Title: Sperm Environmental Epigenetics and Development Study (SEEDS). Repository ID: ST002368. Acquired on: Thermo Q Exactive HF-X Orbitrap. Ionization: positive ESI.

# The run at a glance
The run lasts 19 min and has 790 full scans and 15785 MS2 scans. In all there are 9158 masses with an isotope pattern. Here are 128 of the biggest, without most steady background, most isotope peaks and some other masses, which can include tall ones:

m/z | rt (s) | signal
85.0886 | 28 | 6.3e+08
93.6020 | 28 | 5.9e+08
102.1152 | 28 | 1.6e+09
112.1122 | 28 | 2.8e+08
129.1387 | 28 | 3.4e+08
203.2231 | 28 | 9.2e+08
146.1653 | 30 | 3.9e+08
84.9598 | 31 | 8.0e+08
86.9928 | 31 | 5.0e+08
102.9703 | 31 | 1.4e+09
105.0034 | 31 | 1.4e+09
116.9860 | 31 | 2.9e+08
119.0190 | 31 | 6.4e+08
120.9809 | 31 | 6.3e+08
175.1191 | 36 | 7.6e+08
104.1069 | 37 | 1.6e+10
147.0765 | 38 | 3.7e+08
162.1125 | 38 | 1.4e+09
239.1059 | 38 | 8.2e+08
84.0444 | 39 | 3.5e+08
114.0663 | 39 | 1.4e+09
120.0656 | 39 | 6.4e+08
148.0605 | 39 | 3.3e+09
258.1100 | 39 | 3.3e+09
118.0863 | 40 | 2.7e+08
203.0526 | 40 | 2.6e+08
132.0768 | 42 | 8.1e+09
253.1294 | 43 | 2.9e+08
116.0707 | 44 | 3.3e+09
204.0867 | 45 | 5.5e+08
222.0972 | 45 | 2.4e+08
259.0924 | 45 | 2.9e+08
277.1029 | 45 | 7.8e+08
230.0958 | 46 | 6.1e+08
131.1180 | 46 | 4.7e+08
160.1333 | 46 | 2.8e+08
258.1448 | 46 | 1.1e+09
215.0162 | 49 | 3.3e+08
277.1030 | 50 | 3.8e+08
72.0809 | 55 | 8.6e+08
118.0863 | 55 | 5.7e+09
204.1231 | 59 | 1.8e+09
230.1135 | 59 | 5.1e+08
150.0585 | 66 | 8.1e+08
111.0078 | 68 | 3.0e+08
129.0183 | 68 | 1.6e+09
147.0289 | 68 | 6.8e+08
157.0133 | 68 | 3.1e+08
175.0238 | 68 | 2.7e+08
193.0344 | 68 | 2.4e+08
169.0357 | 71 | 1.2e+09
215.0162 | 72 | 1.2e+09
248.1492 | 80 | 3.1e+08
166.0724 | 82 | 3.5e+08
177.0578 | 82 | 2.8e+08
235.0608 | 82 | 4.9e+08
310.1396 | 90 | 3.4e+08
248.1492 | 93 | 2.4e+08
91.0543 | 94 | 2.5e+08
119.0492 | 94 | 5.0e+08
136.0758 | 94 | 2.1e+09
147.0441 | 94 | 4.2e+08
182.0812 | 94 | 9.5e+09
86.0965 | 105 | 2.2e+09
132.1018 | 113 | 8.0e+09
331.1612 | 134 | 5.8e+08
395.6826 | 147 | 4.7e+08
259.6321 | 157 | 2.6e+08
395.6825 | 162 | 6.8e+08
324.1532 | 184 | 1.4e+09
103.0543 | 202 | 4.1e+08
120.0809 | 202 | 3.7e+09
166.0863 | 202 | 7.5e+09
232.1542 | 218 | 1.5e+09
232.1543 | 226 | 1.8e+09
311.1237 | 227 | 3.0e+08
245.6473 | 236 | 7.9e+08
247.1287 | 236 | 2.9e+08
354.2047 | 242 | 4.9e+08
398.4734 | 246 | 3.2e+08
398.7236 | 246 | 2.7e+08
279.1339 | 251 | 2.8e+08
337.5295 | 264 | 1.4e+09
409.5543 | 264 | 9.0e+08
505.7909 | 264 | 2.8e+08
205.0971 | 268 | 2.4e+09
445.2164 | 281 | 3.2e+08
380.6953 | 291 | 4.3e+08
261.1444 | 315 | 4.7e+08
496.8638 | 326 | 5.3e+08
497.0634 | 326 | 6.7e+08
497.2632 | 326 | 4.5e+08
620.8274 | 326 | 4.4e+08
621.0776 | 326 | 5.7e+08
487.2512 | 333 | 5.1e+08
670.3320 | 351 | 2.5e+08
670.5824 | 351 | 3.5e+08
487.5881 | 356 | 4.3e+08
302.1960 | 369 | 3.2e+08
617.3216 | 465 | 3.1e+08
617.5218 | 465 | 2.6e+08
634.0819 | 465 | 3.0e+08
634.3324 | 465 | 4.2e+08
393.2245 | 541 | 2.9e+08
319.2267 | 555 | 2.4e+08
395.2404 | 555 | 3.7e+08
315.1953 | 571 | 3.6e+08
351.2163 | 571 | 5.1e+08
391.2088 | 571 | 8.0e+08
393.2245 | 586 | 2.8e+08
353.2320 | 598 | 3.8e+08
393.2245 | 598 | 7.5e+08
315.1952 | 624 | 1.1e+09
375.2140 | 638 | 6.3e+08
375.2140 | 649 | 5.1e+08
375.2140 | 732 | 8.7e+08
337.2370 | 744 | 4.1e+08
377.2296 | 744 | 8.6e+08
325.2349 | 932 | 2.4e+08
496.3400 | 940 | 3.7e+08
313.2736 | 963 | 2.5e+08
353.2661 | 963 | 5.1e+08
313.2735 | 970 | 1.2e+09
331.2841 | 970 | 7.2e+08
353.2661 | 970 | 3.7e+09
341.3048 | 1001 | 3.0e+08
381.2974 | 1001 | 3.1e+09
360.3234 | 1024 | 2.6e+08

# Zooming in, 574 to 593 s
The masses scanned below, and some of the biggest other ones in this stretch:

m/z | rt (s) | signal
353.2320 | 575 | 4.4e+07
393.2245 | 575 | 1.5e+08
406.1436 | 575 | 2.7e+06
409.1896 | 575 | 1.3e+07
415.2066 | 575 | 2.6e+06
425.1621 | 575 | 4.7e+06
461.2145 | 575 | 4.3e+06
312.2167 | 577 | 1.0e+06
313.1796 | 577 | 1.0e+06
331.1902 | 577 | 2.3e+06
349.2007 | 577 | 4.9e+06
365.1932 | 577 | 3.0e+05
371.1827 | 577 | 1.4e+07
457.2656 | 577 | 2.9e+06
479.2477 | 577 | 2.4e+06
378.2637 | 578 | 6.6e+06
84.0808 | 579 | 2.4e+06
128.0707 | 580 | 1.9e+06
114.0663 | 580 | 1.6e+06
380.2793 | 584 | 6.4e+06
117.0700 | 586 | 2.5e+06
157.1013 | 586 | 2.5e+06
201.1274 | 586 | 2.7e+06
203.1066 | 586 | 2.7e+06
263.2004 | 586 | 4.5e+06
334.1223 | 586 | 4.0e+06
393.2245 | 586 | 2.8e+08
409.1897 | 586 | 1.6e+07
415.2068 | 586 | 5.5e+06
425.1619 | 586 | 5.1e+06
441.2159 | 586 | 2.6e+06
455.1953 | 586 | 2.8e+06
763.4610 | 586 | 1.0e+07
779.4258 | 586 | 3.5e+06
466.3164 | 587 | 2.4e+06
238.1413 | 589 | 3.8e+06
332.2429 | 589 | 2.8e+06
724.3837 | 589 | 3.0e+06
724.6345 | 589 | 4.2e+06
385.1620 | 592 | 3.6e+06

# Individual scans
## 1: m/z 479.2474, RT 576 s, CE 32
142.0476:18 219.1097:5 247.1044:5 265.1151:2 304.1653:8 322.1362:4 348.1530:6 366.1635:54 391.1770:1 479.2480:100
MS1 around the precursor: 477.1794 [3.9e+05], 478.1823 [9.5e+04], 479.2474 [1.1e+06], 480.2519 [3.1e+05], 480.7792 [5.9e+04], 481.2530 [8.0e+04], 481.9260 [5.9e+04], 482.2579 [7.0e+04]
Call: Likely formula C21H36N4O7 ([M+Na]+, ion C21H36N4NaO7+). This ion alone may not settle the call. Estimated probability 0.70.
Peak assignments:
- 142.0476 C4H9NNaO3+
- 247.1044 C8H15N4O5+
- 265.1151 C8H17N4O6+
- 304.1653 C16H22N3O3+
- 348.1530 C15H23N3NaO5+
- 366.1635 C15H25N3NaO6+
- 479.2480 precursor

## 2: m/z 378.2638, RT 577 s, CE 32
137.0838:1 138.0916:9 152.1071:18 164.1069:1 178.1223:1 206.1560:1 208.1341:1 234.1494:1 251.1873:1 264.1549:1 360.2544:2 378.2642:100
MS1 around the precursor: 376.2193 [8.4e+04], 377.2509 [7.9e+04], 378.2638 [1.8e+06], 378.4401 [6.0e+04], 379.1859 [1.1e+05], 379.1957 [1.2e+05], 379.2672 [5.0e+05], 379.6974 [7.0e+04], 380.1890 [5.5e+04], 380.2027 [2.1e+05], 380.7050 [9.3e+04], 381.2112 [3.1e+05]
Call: The ion is C22H36NO4+. Estimated probability 0.99.
Peak assignments:
- 138.0916 C8H12NO+
- 152.1071 C9H14NO+
- 178.1223 C11H16NO+
- 208.1341 C12H18NO2+
- 234.1494 C14H20NO2+
- 360.2544 C22H34NO3+
- 378.2642 precursor

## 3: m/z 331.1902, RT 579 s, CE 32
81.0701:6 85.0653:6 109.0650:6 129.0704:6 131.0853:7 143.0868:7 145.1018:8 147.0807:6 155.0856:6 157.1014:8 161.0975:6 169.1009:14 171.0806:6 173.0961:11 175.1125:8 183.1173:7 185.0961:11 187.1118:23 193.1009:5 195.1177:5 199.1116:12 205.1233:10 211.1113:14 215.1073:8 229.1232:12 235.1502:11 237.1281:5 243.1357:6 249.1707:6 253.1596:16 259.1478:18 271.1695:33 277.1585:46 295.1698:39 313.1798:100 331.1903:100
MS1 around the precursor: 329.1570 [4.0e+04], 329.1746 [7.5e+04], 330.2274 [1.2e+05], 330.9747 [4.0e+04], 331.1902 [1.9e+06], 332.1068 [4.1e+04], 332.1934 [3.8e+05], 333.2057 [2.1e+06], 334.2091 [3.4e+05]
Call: The ion is C20H27O4+. Estimated probability 0.99.
Peak assignments:
- 81.0701 C6H9+
- 85.0653 C5H9O+
- 109.0650 C7H9O+
- 129.0704 C10H9+
- 131.0853 C10H11+
- 145.1018 C11H13+
- 147.0807 C10H11O+
- 155.0856 C12H11+
- 157.1014 C12H13+
- 169.1009 C13H13+
- 171.0806 C12H11O+
- 173.0961 C12H13O+
- 175.1125 C12H15O+
- 183.1173 C14H15+
- 185.0961 C13H13O+
- 187.1118 C13H15O+
- 195.1177 C15H15+
- 199.1116 C14H15O+
- 205.1233 C13H17O2+
- 211.1113 C15H15O+
- 215.1073 C14H15O2+
- 229.1232 C15H17O2+
- 237.1281 C17H17O+
- 253.1596 C18H21O+
- 259.1478 C20H19+
- 271.1695 C18H23O2+
- 277.1585 C20H21O+
- 295.1698 C20H23O2+
- 313.1798 C20H25O3+
- 331.1903 precursor

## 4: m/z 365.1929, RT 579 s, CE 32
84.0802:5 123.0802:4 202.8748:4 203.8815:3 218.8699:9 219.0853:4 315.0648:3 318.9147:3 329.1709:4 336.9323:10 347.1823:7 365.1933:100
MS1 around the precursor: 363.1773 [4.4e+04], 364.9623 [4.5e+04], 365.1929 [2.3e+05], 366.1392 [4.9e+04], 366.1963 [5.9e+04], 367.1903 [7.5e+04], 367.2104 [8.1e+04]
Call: Tentative composition C16H33N2O3S2+. A better scan would help confirm this.

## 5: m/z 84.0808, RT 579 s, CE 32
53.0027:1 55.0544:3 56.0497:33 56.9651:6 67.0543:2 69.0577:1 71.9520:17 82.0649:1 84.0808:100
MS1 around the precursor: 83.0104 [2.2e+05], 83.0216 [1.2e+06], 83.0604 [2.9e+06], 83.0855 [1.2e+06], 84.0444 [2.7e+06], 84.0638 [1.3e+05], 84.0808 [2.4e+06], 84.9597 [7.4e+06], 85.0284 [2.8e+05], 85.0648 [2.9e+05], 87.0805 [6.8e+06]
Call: The ion is C5H10N+. Estimated probability 1.00.
Structure candidates, most likely first:
- Prolinol, OCC1CCCN1 as [M+H-H2O]+: 19%
- piperidin-3-ol, OC1CCCNC1 as [M+H-H2O]+: 10%
- Tetrahydropyridine, C1=CNCCC1 as [M+H]+: 5%
- none of these: 66%
Peak assignments:
- 55.0544 C4H7+
- 56.0497 C3H6N+
- 67.0543 C5H7+
- 84.0808 precursor

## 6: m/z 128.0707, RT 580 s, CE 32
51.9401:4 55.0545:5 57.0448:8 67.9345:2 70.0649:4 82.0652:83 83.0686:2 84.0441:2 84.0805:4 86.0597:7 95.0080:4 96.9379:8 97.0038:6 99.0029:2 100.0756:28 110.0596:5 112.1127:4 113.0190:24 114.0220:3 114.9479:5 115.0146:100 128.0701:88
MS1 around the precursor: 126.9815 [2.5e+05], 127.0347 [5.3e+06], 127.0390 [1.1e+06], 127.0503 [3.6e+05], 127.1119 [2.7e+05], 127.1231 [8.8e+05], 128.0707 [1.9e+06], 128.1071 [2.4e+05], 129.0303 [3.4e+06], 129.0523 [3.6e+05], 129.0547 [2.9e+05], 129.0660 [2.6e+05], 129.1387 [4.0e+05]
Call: The ion is C6H10NO2+.

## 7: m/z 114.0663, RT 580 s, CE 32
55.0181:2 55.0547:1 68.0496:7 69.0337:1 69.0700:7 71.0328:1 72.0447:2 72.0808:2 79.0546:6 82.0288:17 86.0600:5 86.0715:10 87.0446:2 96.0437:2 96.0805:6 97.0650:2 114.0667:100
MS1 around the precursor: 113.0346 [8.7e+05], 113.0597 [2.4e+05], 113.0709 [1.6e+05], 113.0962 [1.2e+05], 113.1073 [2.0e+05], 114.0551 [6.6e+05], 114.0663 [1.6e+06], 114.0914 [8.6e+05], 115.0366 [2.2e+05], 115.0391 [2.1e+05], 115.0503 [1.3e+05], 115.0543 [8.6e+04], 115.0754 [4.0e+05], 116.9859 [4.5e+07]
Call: The ion is C4H8N3O+.

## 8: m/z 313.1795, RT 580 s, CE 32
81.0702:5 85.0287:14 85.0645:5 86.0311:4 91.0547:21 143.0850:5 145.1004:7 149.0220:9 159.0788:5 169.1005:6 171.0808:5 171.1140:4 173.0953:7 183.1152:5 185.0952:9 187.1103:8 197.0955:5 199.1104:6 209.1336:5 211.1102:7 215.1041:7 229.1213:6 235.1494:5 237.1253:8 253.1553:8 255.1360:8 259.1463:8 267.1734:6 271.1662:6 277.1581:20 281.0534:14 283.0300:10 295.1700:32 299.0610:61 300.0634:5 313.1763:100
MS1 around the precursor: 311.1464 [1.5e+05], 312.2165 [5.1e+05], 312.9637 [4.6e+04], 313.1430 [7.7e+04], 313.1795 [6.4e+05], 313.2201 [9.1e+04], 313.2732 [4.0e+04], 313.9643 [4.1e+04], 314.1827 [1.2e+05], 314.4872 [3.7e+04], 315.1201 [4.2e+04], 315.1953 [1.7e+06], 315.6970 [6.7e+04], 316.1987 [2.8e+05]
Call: Precursor loses H2O to 295.1700, 2 H2O to 277.1581. By mass alone: 91.0547 C7H7+, 85.0645 C5H9O+, 85.0287 C4H5O2+, 81.0702 C6H9+. Possible markers: 91.0547 (benzyl or tropylium). No formula scored well. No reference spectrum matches.

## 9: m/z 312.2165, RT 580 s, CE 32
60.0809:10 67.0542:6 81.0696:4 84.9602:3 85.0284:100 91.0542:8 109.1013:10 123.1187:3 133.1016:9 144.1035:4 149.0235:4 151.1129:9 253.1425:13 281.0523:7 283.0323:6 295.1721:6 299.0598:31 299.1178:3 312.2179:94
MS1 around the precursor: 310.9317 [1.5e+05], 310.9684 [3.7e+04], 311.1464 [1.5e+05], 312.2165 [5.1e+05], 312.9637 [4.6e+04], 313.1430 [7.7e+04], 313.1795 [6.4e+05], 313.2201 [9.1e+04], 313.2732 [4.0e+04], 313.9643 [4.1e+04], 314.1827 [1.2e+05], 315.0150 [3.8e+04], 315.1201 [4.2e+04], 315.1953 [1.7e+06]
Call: Level 3: CAR 10:2 | C17H29NO4 | [M+H]+.
Peak assignments:
- 60.0809 C3H10N+
- 67.0542 C5H7+
- 85.0284 C4H5O2+
- 91.0542 C7H7+
- 109.1013 C8H13+
- 133.1016 C10H13+
- 312.2179 precursor

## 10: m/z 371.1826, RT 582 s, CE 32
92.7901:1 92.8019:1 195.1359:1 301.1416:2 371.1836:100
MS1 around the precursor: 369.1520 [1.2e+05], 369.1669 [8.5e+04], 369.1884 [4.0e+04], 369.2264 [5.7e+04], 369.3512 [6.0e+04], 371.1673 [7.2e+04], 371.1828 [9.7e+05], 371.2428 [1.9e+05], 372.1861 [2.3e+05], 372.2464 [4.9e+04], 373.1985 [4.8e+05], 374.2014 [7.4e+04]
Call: Tentative composition C20H28NaO5+. A better scan would help confirm this. Estimated probability 0.75.
Peak assignments:
- 195.1359 C10H20NaO2+
- 301.1416 C16H22NaO4+
- 371.1836 precursor

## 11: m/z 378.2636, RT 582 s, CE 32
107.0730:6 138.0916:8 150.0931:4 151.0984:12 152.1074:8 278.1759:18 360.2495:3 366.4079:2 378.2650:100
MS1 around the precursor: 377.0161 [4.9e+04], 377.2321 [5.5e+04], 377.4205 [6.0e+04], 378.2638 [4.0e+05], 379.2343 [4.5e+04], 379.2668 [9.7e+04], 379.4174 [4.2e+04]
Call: The ion is C22H36NO4+. Estimated probability 0.98.
Peak assignments:
- 107.0730 C7H9N+•
- 138.0916 C8H12NO+
- 151.0984 C9H13NO+•
- 152.1074 C9H14NO+
- 278.1759 C16H24NO3+
- 378.2650 precursor

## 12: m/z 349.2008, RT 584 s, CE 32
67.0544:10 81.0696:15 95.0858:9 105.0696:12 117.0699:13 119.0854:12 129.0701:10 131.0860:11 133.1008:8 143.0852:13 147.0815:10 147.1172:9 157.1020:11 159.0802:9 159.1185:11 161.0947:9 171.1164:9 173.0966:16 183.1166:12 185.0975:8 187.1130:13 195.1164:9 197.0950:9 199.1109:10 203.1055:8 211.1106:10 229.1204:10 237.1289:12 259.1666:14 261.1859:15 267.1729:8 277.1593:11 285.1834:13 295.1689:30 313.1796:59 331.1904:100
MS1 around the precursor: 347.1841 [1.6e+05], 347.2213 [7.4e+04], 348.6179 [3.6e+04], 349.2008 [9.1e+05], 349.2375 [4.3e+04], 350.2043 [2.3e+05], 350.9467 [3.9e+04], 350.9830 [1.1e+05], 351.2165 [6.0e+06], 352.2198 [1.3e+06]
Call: Likely formula C20H28O5 ([M+H]+, ion C20H29O5+). Estimated probability 0.84.
Peak assignments:
- 67.0544 C5H7+
- 81.0696 C6H9+
- 95.0858 C7H11+
- 105.0696 C8H9+
- 117.0699 C9H9+
- 119.0854 C9H11+
- 129.0701 C10H9+
- 131.0860 C10H11+
- 133.1008 C10H13+
- 143.0852 C11H11+
- 147.0815 C10H11O+
- 147.1172 C11H15+
- 157.1020 C12H13+
- 159.0802 C11H11O+
- 171.1164 C13H15+
- 173.0966 C12H13O+
- 183.1166 C14H15+
- 199.1109 C14H15O+
- 261.1859 C17H25O2+
- 277.1593 C20H21O+
- 295.1689 C20H23O2+
- 313.1796 C20H25O3+
- 331.1904 C20H27O4+

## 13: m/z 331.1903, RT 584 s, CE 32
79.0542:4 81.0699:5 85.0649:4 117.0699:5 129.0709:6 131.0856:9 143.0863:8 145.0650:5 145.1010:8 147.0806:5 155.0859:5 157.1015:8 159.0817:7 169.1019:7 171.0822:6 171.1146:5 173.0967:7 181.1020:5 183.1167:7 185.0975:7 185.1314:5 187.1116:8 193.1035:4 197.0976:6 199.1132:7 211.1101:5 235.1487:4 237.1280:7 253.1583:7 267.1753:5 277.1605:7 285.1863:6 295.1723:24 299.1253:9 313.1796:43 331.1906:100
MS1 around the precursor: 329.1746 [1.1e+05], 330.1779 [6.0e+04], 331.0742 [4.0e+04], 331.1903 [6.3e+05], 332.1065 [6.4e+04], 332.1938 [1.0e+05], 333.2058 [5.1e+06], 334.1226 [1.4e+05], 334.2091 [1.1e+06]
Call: The ion is C20H27O4+. Estimated probability 0.98.
Peak assignments:
- 79.0542 C6H7+
- 81.0699 C6H9+
- 85.0649 C5H9O+
- 117.0699 C9H9+
- 129.0709 C10H9+
- 131.0856 C10H11+
- 143.0863 C11H11+
- 145.0650 C10H9O+
- 145.1010 C11H13+
- 147.0806 C10H11O+
- 155.0859 C12H11+
- 157.1015 C12H13+
- 169.1019 C13H13+
- 173.0967 C12H13O+
- 181.1020 C14H13+
- 183.1167 C14H15+
- 187.1116 C13H15O+
- 235.1487 C18H19+
- 237.1280 C17H17O+
- 253.1583 C18H21O+
- 267.1753 C19H23O+
- 313.1796 C20H25O3+
- 331.1906 precursor

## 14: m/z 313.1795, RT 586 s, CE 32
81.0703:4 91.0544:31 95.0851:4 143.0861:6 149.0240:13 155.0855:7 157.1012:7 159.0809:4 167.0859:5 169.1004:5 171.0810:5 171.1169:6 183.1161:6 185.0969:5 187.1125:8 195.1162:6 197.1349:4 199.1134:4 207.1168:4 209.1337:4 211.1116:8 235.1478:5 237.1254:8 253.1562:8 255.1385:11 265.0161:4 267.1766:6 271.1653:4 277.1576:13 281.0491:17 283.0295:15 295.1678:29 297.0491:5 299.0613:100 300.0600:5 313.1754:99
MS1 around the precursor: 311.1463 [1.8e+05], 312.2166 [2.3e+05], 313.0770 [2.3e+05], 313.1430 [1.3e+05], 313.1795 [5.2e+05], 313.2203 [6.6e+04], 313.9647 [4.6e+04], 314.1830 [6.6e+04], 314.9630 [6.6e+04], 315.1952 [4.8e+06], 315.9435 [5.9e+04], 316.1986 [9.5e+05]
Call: Precursor loses 2 H2O to 277.1576. By mass alone: 171.1169 C13H15+, 157.1012 C12H13+, 155.0855 C12H11+, 143.0861 C11H11+, 91.0544 C7H7+. Possible markers: 91.0544 (benzyl or tropylium). No formula scored well. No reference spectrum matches.

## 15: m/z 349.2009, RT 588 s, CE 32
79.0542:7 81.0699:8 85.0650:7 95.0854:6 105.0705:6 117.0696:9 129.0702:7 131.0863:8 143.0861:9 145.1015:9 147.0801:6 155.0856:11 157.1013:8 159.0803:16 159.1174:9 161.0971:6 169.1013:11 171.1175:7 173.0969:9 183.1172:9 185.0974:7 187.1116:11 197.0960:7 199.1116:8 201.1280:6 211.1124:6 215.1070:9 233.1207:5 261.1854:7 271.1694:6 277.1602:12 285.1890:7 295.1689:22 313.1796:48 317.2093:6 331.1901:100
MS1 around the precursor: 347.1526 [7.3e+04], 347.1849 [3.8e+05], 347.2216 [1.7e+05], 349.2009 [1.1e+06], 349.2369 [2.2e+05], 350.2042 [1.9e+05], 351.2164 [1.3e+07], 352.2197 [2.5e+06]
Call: The ion is C20H29O5+. Estimated probability 1.00.
Peak assignments:
- 79.0542 C6H7+
- 81.0699 C6H9+
- 85.0650 C5H9O+
- 95.0854 C7H11+
- 105.0705 C8H9+
- 117.0696 C9H9+
- 129.0702 C10H9+
- 131.0863 C10H11+
- 143.0861 C11H11+
- 145.1015 C11H13+
- 147.0801 C10H11O+
- 155.0856 C12H11+
- 157.1013 C12H13+
- 159.0803 C11H11O+
- 159.1174 C12H15+
- 161.0971 C11H13O+
- 169.1013 C13H13+
- 171.1175 C13H15+
- 173.0969 C12H13O+
- 183.1172 C14H15+
- 187.1116 C13H15O+
- 199.1116 C14H15O+
- 201.1280 C14H17O+
- 215.1070 C14H15O2+
- 261.1854 C17H25O2+
- 271.1694 C18H23O2+
- 295.1689 C20H23O2+
- 313.1796 C20H25O3+
- 331.1901 C20H27O4+

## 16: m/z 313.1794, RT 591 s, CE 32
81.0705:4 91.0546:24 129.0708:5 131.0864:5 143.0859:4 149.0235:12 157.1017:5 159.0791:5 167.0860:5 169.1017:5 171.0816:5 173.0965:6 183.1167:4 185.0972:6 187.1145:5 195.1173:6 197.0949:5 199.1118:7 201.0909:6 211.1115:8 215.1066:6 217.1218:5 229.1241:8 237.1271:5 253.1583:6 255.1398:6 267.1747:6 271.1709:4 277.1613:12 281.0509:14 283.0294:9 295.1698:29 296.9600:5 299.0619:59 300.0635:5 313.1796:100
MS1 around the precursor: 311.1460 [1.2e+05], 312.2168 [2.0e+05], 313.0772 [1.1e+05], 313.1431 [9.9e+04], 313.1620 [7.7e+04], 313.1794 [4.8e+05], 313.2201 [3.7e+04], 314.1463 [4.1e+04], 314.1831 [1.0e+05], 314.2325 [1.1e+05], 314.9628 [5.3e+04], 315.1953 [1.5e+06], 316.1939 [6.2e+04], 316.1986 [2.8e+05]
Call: Precursor loses H2O to 295.1698, C2H4O2 to 253.1583. By mass alone: 169.1017 C13H13+, 157.1017 C12H13+, 143.0859 C11H11+, 91.0546 C7H7+, 81.0705 C6H9+. Possible markers: 91.0546 (benzyl or tropylium). No formula scored well. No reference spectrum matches.

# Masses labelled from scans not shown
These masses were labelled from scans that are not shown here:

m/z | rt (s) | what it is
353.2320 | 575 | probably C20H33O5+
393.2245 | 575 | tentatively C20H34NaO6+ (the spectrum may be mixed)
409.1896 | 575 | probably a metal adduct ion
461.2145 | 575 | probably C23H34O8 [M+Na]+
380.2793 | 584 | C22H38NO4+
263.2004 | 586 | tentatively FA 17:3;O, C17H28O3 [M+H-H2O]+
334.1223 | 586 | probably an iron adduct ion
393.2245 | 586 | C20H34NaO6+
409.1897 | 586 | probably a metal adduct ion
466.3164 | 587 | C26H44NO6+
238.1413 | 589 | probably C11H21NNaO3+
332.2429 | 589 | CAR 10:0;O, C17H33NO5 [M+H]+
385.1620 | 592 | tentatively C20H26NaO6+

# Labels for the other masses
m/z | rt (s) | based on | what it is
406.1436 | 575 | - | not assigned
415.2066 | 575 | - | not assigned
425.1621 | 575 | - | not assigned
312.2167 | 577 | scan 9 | CAR 10:2, C17H29NO4 [M+H]+
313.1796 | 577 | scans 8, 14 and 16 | not assigned
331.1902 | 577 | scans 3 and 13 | C20H27O4+
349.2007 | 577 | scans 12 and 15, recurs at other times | probably C20H28O5 [M+H]+ (perhaps background, or a peak's tail)
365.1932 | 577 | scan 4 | tentatively C16H33N2O3S2+
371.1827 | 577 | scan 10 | tentatively C20H28NaO5+
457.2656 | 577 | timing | probably [M+H]+ of the molecule that gives 479.2477 (C21H36N4O7)
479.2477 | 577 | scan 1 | probably C21H36N4O7 [M+Na]+
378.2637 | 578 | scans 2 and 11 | C22H36NO4+
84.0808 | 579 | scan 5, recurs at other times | C5H10N+ (perhaps background, or a peak's tail)
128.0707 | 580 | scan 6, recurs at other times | probably C6H10NO2+ (perhaps background, or a peak's tail)
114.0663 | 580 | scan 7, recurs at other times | probably C4H8N3O+ (perhaps background, or a peak's tail)
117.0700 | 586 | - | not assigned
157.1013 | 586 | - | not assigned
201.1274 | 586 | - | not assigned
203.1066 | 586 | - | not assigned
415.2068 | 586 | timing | probably [M+2Na-H]+ of the molecule that gives 393.2245 (C20H34O6)
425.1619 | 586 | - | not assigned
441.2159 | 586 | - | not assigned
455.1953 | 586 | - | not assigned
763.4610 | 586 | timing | probably [2M+Na]+ of the molecule that gives 393.2245 (C20H34O6)
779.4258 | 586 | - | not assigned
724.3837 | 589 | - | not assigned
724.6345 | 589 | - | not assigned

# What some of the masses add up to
- At 577 s, 2 masses probably come from one molecule, C21H36N4O7: 479.2477 [M+Na]+ and 457.2656 [M+H]+.
- At 586 s, 3 masses probably come from one molecule, C20H34O6: 393.2245 [M+Na]+, 415.2068 [M+2Na-H]+ and 763.4610 [2M+Na]+.